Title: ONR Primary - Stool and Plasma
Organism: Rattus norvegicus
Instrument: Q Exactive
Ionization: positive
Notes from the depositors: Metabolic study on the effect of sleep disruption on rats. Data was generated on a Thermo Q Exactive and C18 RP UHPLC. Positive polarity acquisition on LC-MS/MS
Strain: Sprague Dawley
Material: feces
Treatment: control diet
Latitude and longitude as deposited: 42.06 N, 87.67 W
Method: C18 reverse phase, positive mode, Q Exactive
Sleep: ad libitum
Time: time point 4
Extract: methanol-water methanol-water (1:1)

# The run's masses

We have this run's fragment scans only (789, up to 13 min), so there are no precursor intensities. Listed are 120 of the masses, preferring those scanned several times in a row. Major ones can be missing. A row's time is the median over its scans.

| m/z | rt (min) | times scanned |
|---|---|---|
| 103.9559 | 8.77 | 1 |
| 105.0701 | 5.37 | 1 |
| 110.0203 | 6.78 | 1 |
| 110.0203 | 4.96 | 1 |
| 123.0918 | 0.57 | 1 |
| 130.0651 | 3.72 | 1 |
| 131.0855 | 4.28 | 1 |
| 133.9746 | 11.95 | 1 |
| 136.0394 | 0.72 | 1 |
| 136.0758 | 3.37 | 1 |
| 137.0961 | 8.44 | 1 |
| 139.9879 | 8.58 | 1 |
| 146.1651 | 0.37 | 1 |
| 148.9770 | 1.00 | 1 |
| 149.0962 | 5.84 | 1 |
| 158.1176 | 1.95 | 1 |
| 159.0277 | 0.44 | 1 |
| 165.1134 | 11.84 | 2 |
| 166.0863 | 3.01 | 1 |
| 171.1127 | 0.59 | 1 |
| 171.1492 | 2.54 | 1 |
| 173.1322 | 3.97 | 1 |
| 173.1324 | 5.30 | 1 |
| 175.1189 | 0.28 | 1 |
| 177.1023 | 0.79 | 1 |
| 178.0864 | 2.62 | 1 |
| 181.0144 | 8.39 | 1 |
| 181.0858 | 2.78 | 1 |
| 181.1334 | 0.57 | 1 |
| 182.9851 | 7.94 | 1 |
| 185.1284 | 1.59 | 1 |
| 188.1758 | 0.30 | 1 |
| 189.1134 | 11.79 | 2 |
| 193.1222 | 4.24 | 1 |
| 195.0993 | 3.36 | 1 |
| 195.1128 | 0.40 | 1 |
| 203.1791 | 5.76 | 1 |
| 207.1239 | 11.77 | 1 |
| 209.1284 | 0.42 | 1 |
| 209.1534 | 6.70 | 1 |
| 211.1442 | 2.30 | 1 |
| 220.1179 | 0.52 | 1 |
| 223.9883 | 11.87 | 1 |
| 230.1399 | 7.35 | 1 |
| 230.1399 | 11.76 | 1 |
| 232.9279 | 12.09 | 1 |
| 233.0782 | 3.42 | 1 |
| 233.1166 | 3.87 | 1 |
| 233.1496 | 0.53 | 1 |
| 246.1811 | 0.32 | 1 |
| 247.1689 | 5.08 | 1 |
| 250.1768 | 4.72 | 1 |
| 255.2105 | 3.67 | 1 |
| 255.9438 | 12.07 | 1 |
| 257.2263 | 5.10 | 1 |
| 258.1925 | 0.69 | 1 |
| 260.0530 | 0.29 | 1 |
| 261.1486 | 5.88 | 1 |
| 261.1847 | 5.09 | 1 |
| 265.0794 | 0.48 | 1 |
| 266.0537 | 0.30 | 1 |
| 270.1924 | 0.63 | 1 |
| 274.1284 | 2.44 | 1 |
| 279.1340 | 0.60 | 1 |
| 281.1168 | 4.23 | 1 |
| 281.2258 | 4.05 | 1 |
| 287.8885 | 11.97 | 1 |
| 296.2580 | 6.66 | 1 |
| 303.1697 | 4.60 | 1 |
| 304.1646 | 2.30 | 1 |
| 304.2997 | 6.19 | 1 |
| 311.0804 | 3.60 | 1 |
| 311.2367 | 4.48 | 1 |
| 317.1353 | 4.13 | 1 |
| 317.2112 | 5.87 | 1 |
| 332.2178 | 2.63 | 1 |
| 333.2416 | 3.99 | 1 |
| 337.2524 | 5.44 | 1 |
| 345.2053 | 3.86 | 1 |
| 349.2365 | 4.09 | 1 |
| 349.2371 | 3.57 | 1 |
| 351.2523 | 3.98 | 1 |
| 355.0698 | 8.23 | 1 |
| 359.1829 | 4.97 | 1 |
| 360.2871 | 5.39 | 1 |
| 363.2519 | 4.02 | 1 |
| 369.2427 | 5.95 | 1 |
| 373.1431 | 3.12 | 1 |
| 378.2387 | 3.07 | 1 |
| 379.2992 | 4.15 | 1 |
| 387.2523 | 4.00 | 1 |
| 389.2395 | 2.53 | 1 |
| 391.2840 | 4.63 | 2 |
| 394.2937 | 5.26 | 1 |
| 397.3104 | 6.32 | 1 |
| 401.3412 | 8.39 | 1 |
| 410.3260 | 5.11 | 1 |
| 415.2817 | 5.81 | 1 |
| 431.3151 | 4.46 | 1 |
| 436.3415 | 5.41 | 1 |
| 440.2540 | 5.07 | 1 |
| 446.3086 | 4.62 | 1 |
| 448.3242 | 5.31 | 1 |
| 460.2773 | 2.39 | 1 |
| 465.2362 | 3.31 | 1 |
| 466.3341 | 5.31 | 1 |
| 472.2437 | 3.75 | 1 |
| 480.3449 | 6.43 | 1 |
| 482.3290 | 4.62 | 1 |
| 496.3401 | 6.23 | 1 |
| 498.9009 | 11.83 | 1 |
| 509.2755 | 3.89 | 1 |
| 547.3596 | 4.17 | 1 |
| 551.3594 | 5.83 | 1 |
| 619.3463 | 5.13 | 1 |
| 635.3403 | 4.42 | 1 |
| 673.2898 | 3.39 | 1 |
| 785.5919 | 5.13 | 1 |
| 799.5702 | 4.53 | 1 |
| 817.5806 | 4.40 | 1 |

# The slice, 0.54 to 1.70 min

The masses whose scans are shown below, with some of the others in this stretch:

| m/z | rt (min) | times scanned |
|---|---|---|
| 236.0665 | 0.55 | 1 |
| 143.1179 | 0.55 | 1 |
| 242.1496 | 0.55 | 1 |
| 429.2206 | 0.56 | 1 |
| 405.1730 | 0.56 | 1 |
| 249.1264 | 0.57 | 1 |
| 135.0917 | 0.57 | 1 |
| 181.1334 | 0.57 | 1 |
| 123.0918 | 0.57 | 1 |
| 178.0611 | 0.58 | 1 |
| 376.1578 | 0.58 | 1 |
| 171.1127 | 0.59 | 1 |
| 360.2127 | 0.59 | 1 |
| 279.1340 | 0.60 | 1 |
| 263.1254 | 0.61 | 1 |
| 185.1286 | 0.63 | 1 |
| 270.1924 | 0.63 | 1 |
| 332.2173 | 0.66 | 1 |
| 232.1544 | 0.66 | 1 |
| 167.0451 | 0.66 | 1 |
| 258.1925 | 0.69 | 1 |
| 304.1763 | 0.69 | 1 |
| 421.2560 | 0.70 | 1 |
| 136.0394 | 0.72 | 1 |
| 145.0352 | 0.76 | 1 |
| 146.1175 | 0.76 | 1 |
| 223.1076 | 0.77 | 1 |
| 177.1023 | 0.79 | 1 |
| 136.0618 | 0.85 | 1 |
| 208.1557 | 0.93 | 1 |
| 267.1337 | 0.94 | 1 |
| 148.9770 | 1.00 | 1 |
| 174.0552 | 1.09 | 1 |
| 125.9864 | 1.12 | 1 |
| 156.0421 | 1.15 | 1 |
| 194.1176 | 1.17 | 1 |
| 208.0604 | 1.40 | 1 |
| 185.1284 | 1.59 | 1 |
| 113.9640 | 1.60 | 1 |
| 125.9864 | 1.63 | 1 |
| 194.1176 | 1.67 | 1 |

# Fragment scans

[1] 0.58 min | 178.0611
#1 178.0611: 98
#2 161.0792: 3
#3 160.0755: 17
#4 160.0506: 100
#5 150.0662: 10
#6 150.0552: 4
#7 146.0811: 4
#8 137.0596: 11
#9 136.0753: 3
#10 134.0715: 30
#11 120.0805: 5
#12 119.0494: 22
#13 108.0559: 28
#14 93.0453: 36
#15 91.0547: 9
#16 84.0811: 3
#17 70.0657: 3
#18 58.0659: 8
Ion formula C8H8N3O2+; adduct and structure open. Confidence 0.99.
Peaks:
- 91.0547 = C7H7+ (loss of CHN3O2)
- 93.0453 = C5H5N2+ (loss of C3H3NO2)
- 108.0559 = C5H6N3+ (loss of C3H2O2)
- 134.0715 = C7H8N3+ (loss of CO2)
- 137.0596 = C6H7N3O+•
- 150.0662 = C7H8N3O+ (loss of CO)
- 160.0506 = C8H6N3O+ (loss of H2O)
- 178.0611 = C8H8N3O2+ precursor

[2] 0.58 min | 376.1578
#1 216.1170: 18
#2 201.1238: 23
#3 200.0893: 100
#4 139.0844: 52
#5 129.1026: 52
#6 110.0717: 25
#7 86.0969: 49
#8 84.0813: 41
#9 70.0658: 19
Small ions: 129.1026 C6H13N2O+, 110.0717 C5H8N3+, 86.0969 C5H12N+, 84.0813 C5H10N+, 70.0658 C4H8N+. Formula: undetermined. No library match.

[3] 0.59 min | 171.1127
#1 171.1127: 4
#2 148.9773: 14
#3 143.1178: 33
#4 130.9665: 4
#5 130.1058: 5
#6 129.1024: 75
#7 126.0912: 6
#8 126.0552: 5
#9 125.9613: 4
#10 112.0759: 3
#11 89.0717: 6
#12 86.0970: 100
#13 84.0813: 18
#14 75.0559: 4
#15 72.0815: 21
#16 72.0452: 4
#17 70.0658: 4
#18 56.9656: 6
Ion formula C8H15N2O2+; adduct and structure open. Confidence 1.00.
Peaks:
- 70.0658 = C4H8N+
- 72.0815 = C4H10N+ (loss of C4H5NO2)
- 75.0559 = C2H7N2O+ (loss of C6H8O)
- 84.0813 = C5H10N+ (loss of C3H5NO2)
- 86.0970 = C5H12N+ (loss of C3H3NO2)
- 89.0717 = C3H9N2O+ (loss of C5H6O)
- 126.0552 = C6H8NO2+ (loss of C2H7N)
- 126.0912 = C7H12NO+ (loss of CH3NO)
- 129.1024 = C6H13N2O+ (loss of C2H2O)
- 143.1178 = C7H15N2O+ (loss of CO)
- 171.1127 = C8H15N2O2+ precursor

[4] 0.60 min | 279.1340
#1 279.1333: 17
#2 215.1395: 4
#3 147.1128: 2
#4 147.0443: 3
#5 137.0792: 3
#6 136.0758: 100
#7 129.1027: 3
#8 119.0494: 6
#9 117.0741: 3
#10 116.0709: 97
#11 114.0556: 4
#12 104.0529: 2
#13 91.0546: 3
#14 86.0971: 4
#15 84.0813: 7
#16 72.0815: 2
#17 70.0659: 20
C14H18N2O4, seen as [M+H]+. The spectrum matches tyrosyl-proline, NC(Cc1ccc(O)cc1)C(=O)N1CCCC1C(=O)O (MSI level 2). Compound class: Organic acids and derivatives > Carboxylic acids and derivatives.
Peaks:
- 70.0659 = C4H8N+ pyrrolinium (proline/pyrrolidine immonium)
- 72.0815 = C4H10N+
- 84.0813 = C5H10N+
- 86.0971 = C5H12N+
- 91.0546 = C7H7+ benzyl/tropylium
- 114.0556 = C5H8NO2+
- 116.0709 = C5H10NO2+
- 119.0494 = C8H7O+
- 136.0758 = C8H10NO+ tyrosine immonium
- 147.0443 = C9H7O2+
- 279.1333 = C14H19N2O4+ precursor

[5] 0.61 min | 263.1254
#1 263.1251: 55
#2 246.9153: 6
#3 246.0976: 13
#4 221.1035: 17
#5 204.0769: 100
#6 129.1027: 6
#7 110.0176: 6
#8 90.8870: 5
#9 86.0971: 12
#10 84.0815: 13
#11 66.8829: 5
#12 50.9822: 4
Tentative formulas, best first: C11H15N6O2+ 0.70. If C11H15N6O2+: assigned ions: 221.1035 C10H13N4O2+, 204.0769 C10H10N3O2+, 86.0971 C5H12N+, 84.0815 C5H10N+. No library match.

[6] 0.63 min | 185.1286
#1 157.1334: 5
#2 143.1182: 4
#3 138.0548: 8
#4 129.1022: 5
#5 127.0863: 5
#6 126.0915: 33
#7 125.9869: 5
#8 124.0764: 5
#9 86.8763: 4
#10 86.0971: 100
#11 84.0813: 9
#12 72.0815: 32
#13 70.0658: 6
Ion formula C9H17N2O2+; adduct and structure open. Confidence 1.00.
Peaks:
- 70.0658 = C4H8N+
- 72.0815 = C4H10N+
- 84.0813 = C5H10N+
- 86.0971 = C5H12N+ (loss of C4H5NO2)
- 124.0764 = C7H10NO+ (loss of C2H7NO)
- 126.0915 = C7H12NO+ (loss of C2H5NO)
- 127.0863 = C6H11N2O+ (loss of C3H6O)
- 129.1022 = C6H13N2O+ (loss of C3H4O)
- 143.1182 = C7H15N2O+ (loss of C2H2O)
- 157.1334 = C8H17N2O+ (loss of CO)

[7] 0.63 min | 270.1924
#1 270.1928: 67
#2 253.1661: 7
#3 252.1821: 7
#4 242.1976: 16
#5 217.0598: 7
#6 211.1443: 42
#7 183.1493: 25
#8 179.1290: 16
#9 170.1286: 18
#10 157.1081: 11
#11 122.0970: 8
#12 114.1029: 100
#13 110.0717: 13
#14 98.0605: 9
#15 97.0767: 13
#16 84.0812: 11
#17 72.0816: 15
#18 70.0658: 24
C12H24N5O2+; most likely C12H23N5O2 as [M+H]+. No structure assigned. Confidence 0.76.
Peaks:
- 70.0658 = C4H8N+
- 72.0816 = C4H10N+
- 84.0812 = C5H10N+
- 97.0767 = C5H9N2+
- 98.0605 = C5H8NO+
- 110.0717 = C5H8N3+
- 114.1029 = C5H12N3+
- 122.0970 = C8H12N+
- 157.1081 = C6H13N4O+
- 170.1286 = C8H16N3O+
- 179.1290 = C9H15N4+ (loss of C3H9NO2)
- 183.1493 = C10H19N2O+ (loss of C2H5N3O)
- 211.1443 = C11H19N2O2+ (loss of CH5N3)
- 242.1976 = C11H24N5O+ (loss of CO)
- 252.1821 = C12H22N5O+ (loss of H2O)
- 253.1661 = C12H21N4O2+ (loss of NH3)
- 270.1928 = C12H24N5O2+ precursor

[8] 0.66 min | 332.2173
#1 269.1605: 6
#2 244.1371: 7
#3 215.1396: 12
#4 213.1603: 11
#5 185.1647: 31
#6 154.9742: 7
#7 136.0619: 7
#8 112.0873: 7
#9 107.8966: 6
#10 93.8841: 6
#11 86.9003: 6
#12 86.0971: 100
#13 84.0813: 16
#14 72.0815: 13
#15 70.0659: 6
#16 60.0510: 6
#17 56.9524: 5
C15H30N3O5+; most likely C15H29N3O5 as [M+H]+. No structure assigned. Confidence 0.95.
Peaks:
- 70.0659 = C4H8N+
- 72.0815 = C4H10N+
- 84.0813 = C5H10N+
- 86.0971 = C5H12N+
- 112.0873 = C5H10N3+
- 185.1647 = C10H21N2O+
- 213.1603 = C11H21N2O2+
- 215.1396 = C10H19N2O3+

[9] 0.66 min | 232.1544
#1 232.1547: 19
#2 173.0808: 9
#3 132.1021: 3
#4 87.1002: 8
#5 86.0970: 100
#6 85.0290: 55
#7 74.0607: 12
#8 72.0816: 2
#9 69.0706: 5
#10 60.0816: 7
Level 3: CAR 4:0 | C11H21NO4 | [M+H]+.
Peaks:
- 60.0816 = C3H10N+
- 69.0706 = C5H9+
- 74.0607 = C3H8NO+
- 85.0290 = C4H5O2+
- 86.0970 = C5H12N+
- 173.0808 = C8H13O4+ (loss of C3H9N)
- 232.1547 = C11H22NO4+ precursor

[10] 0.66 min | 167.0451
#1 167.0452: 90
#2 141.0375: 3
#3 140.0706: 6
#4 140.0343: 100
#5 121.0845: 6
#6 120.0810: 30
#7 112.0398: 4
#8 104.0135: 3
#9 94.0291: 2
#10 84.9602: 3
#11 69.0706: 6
C7H7N2O3+; most likely C7H6N2O3 as [M+H]+. No structure assigned. Confidence 1.00. Class: Pyridines and derivatives.
Peaks:
- 112.0398 = C5H6NO2+ (loss of C2HNO)
- 140.0343 = C6H6NO3+ (loss of HCN)
- 167.0452 = C7H7N2O3+ precursor

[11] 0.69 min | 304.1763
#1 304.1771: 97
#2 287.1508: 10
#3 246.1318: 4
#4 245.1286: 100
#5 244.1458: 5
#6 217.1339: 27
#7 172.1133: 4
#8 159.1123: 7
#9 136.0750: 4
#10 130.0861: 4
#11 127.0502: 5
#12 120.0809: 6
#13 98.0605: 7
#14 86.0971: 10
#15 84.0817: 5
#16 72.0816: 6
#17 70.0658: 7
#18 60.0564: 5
[M+H]+ of C15H21N5O2; probably N=C(N)NCCCC1NC(=O)C(Cc2ccccc2)NC1=O or a near isomer. Confidence 0.74. Class: Carboxylic acids and derivatives.
Peaks:
- 70.0658 = C4H8N+
- 72.0816 = C4H10N+
- 84.0817 = C5H10N+
- 86.0971 = C5H12N+
- 98.0605 = C5H8NO+
- 120.0809 = C8H10N+
- 127.0502 = C5H7N2O2+
- 159.1123 = C7H15N2O2+
- 217.1339 = C13H17N2O+ (loss of C2H5N3O)
- 244.1458 = C14H18N3O+ (loss of CH4N2O)
- 245.1286 = C14H17N2O2+ (loss of CH5N3)
- 287.1508 = C15H19N4O2+ (loss of NH3)
- 304.1771 = C15H22N5O2+ precursor

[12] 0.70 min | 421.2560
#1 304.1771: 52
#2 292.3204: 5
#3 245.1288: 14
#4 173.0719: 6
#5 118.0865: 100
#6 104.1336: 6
Small ions: 118.0865 C5H12NO2+. Formula: undetermined. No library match.

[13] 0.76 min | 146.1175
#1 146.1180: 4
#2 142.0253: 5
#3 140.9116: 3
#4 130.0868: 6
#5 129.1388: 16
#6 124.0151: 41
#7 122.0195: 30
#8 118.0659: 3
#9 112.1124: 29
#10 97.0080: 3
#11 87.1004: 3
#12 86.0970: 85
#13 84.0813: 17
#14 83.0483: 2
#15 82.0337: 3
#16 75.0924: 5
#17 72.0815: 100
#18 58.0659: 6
Ion formula C7H16NO2+; adduct and structure open. Confidence 1.00. Class: Carboxylic acids and derivatives.
Peaks:
- 58.0659 = C3H8N+ (loss of C4H8O2)
- 72.0815 = C4H10N+ (loss of C3H6O2)
- 84.0813 = C5H10N+ (loss of C2H6O2)
- 86.0970 = C5H12N+ (loss of C2H4O2)
- 130.0868 = C6H12NO2+ (loss of CH4)
- 146.1180 = C7H16NO2+ precursor

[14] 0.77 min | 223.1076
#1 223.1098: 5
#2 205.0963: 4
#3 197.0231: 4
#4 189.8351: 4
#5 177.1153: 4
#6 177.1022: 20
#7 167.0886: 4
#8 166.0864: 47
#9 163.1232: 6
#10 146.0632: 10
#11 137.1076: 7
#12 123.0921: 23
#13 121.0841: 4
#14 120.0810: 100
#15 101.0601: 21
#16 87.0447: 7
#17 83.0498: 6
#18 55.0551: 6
Formula C11H14N2O3, ion [M+H]+. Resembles Glycyl-L-phenylalanine (NCC(=O)NC(Cc1ccccc1)C(=O)O) but not peak for peak; possibly an isomer. Class: Organic acids and derivatives / Carboxylic acids and derivatives.
Peaks:
- 120.0810 = C8H10N+
- 166.0864 = C9H12NO2+ (loss of C2H3NO)
- 177.1022 = C10H13N2O+ (loss of CH2O2)
- 223.1098 = C11H15N2O3+ precursor

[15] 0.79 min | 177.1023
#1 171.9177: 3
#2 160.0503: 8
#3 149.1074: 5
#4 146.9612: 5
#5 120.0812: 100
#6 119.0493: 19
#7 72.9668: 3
Ion formula C10H13N2O+; adduct and structure open. May be an in-source fragment. Confidence 1.00.
Peaks:
- 119.0493 = C8H7O+ (loss of C2H6N2)
- 120.0812 = C8H10N+ (loss of C2H3NO)
- 149.1074 = C9H13N2+ (loss of CO)

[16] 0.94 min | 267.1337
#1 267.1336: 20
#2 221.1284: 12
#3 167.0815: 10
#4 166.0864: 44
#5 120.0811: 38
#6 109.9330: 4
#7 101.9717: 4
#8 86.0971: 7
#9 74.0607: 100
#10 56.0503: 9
Neutral formula C13H18N2O4 ([M+H]+); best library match H-Thr-Phe-OH, SMILES CC(O)C(N)C(=O)NC(Cc1ccccc1)C(=O)O. Belongs to Organic acids and derivatives / Carboxylic acids and derivatives.
Peaks:
- 56.0503 = C3H6N+
- 74.0607 = C3H8NO+
- 86.0971 = C5H12N+
- 120.0811 = C8H10N+ phenylalanine immonium
- 166.0864 = C9H12NO2+
- 221.1284 = C12H17N2O2+ (loss of CH2O2)
- 267.1336 = C13H19N2O4+ precursor

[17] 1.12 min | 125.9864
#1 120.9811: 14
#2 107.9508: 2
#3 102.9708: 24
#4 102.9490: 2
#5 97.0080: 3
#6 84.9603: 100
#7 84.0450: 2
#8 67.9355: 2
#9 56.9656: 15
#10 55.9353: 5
Probably not a sample metabolite as such: calcium adduct ion, CaC3H4NO2+. Confidence 0.65.

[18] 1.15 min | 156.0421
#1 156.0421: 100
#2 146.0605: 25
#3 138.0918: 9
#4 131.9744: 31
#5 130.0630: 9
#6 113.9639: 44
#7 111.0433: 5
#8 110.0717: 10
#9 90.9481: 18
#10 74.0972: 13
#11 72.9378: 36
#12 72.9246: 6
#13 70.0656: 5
Formula: undetermined. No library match.

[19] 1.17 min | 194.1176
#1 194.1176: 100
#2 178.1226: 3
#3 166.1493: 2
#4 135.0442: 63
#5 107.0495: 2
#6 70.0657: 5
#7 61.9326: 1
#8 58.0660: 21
Tentatively (4-carboxyphenyl)methyl-trimethylazanium, C[N+](C)(C)Cc1ccc(C(=O)O)cc1 (C11H16NO2, [M]+). Confidence 0.57.
Structure candidates for C11H16NO2 [M]+, most likely first:
- (4-carboxyphenyl)methyl-trimethylazanium, C[N+](C)(C)Cc1ccc(C(=O)O)cc1: 0.57
- (3-carboxyphenyl)methyl-trimethylazanium, C[N+](C)(C)Cc1cccc(C(=O)O)c1: 0.06
- none of these: 0.37
Peaks:
- 58.0660 = C3H8N+
- 70.0657 = C4H8N+
- 135.0442 = C8H7O2+ (loss of C3H9N)
- 194.1176 = C11H16NO2+ precursor

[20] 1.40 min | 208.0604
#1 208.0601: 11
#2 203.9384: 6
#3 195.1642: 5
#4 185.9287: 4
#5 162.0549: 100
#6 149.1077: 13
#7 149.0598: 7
C10H10NO4+; most likely C10H9NO4 as [M+H]+. No structure assigned. Confidence 0.93.
Peaks:
- 149.0598 = C9H9O2+ (loss of CHNO2)
- 162.0549 = C9H8NO2+ (loss of CH2O2)
- 208.0601 = C10H10NO4+ precursor

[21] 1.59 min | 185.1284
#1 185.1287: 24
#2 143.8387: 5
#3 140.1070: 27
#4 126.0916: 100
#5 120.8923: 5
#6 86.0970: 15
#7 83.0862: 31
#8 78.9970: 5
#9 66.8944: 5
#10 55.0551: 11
C9H17N2O2+; most likely C9H16N2O2 as [M+H]+. No structure assigned. Confidence 0.73.
Peaks:
- 55.0551 = C4H7+
- 83.0862 = C6H11+
- 86.0970 = C5H12N+ (loss of C4H5NO2)
- 126.0916 = C7H12NO+ (loss of C2H5NO)
- 140.1070 = C8H14NO+ (loss of CH3NO)
- 185.1287 = C9H17N2O2+ precursor

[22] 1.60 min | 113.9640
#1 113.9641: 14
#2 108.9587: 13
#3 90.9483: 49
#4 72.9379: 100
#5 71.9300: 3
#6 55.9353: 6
Probably not a sample metabolite as such: iron adduct ion, FeC2H4NO+. Confidence 0.97.

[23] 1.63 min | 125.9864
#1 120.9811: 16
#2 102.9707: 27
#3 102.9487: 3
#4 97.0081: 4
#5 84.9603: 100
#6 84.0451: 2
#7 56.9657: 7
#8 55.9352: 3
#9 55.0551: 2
Probably not a sample metabolite as such: calcium adduct ion, CaC3H4NO2+. Confidence 0.65.

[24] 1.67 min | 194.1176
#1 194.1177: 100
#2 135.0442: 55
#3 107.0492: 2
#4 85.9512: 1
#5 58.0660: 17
Tentatively (4-carboxyphenyl)methyl-trimethylazanium, C[N+](C)(C)Cc1ccc(C(=O)O)cc1 (C11H16NO2, [M]+). Confidence 0.58.
Structure candidates for C11H16NO2 [M]+, most likely first:
- (4-carboxyphenyl)methyl-trimethylazanium, C[N+](C)(C)Cc1ccc(C(=O)O)cc1: 0.58
- (3-carboxyphenyl)methyl-trimethylazanium, C[N+](C)(C)Cc1cccc(C(=O)O)c1: 0.06
- none of these: 0.36
Peaks:
- 58.0660 = C3H8N+
- 107.0492 = C7H7O+ (loss of C4H9NO)
- 135.0442 = C8H7O2+ (loss of C3H9N)
- 194.1177 = C11H16NO2+ precursor

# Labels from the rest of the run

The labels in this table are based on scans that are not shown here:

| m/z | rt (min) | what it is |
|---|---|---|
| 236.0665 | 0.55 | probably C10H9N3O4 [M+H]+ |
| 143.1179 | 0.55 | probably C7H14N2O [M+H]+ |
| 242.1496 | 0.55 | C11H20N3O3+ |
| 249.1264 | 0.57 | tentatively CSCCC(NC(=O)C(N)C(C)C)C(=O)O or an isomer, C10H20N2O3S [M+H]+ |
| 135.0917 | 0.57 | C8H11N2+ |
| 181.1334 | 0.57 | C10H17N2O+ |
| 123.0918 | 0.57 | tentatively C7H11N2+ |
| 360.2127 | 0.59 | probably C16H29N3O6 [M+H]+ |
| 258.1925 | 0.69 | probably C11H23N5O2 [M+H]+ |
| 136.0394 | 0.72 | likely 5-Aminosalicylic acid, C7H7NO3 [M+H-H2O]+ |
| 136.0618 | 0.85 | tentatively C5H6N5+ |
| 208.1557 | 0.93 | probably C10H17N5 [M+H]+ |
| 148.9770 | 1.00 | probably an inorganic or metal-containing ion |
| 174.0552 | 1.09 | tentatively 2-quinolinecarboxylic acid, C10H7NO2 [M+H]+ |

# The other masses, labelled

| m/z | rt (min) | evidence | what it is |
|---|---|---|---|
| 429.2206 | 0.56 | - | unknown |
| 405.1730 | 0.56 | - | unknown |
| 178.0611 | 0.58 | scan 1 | C8H8N3O2+ |
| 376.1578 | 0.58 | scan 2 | unknown |
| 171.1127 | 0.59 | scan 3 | C8H15N2O2+ |
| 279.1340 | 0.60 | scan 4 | putatively tyrosyl-proline, C14H18N2O4 [M+H]+ |
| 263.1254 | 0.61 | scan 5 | unknown |
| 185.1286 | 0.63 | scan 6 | C9H17N2O2+ |
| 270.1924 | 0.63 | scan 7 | probably C12H23N5O2 [M+H]+ |
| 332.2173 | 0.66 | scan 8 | probably C15H29N3O5 [M+H]+ |
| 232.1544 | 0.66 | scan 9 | CAR 4:0, C11H21NO4 [M+H]+ |
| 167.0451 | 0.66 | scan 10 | probably C7H6N2O3 [M+H]+ |
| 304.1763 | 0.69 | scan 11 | likely N=C(N)NCCCC1NC(=O)C(Cc2ccccc2)NC1=O or an isomer, C15H21N5O2 [M+H]+ |
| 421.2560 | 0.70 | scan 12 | unknown |
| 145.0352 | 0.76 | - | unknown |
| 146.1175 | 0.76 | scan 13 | C7H16NO2+ |
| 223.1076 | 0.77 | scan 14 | tentatively Glycyl-L-phenylalanine or an isomer, C11H14N2O3 [M+H]+ |
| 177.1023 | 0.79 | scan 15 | C10H13N2O+ |
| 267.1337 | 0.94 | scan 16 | putatively H-Thr-Phe-OH, C13H18N2O4 [M+H]+ |
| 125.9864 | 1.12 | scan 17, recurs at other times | probably a calcium adduct ion (perhaps background, or a peak's tail) |
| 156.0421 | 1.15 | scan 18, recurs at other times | unknown (perhaps background, or a peak's tail) |
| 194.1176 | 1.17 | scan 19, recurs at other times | tentatively (4-carboxyphenyl)methyl-trimethylazanium, C11H16NO2 [M]+, usually a lab contaminant (perhaps background, or a peak's tail) |
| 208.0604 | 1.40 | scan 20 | probably C10H9NO4 [M+H]+ |
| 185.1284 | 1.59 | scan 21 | probably C9H16N2O2 [M+H]+ |
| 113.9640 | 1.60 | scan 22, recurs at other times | probably an iron adduct ion (perhaps background, or a peak's tail) |
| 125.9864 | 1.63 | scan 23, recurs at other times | probably a calcium adduct ion (perhaps background, or a peak's tail) |
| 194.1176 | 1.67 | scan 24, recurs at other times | tentatively (4-carboxyphenyl)methyl-trimethylazanium, C11H16NO2 [M]+, usually a lab contaminant (perhaps background, or a peak's tail) |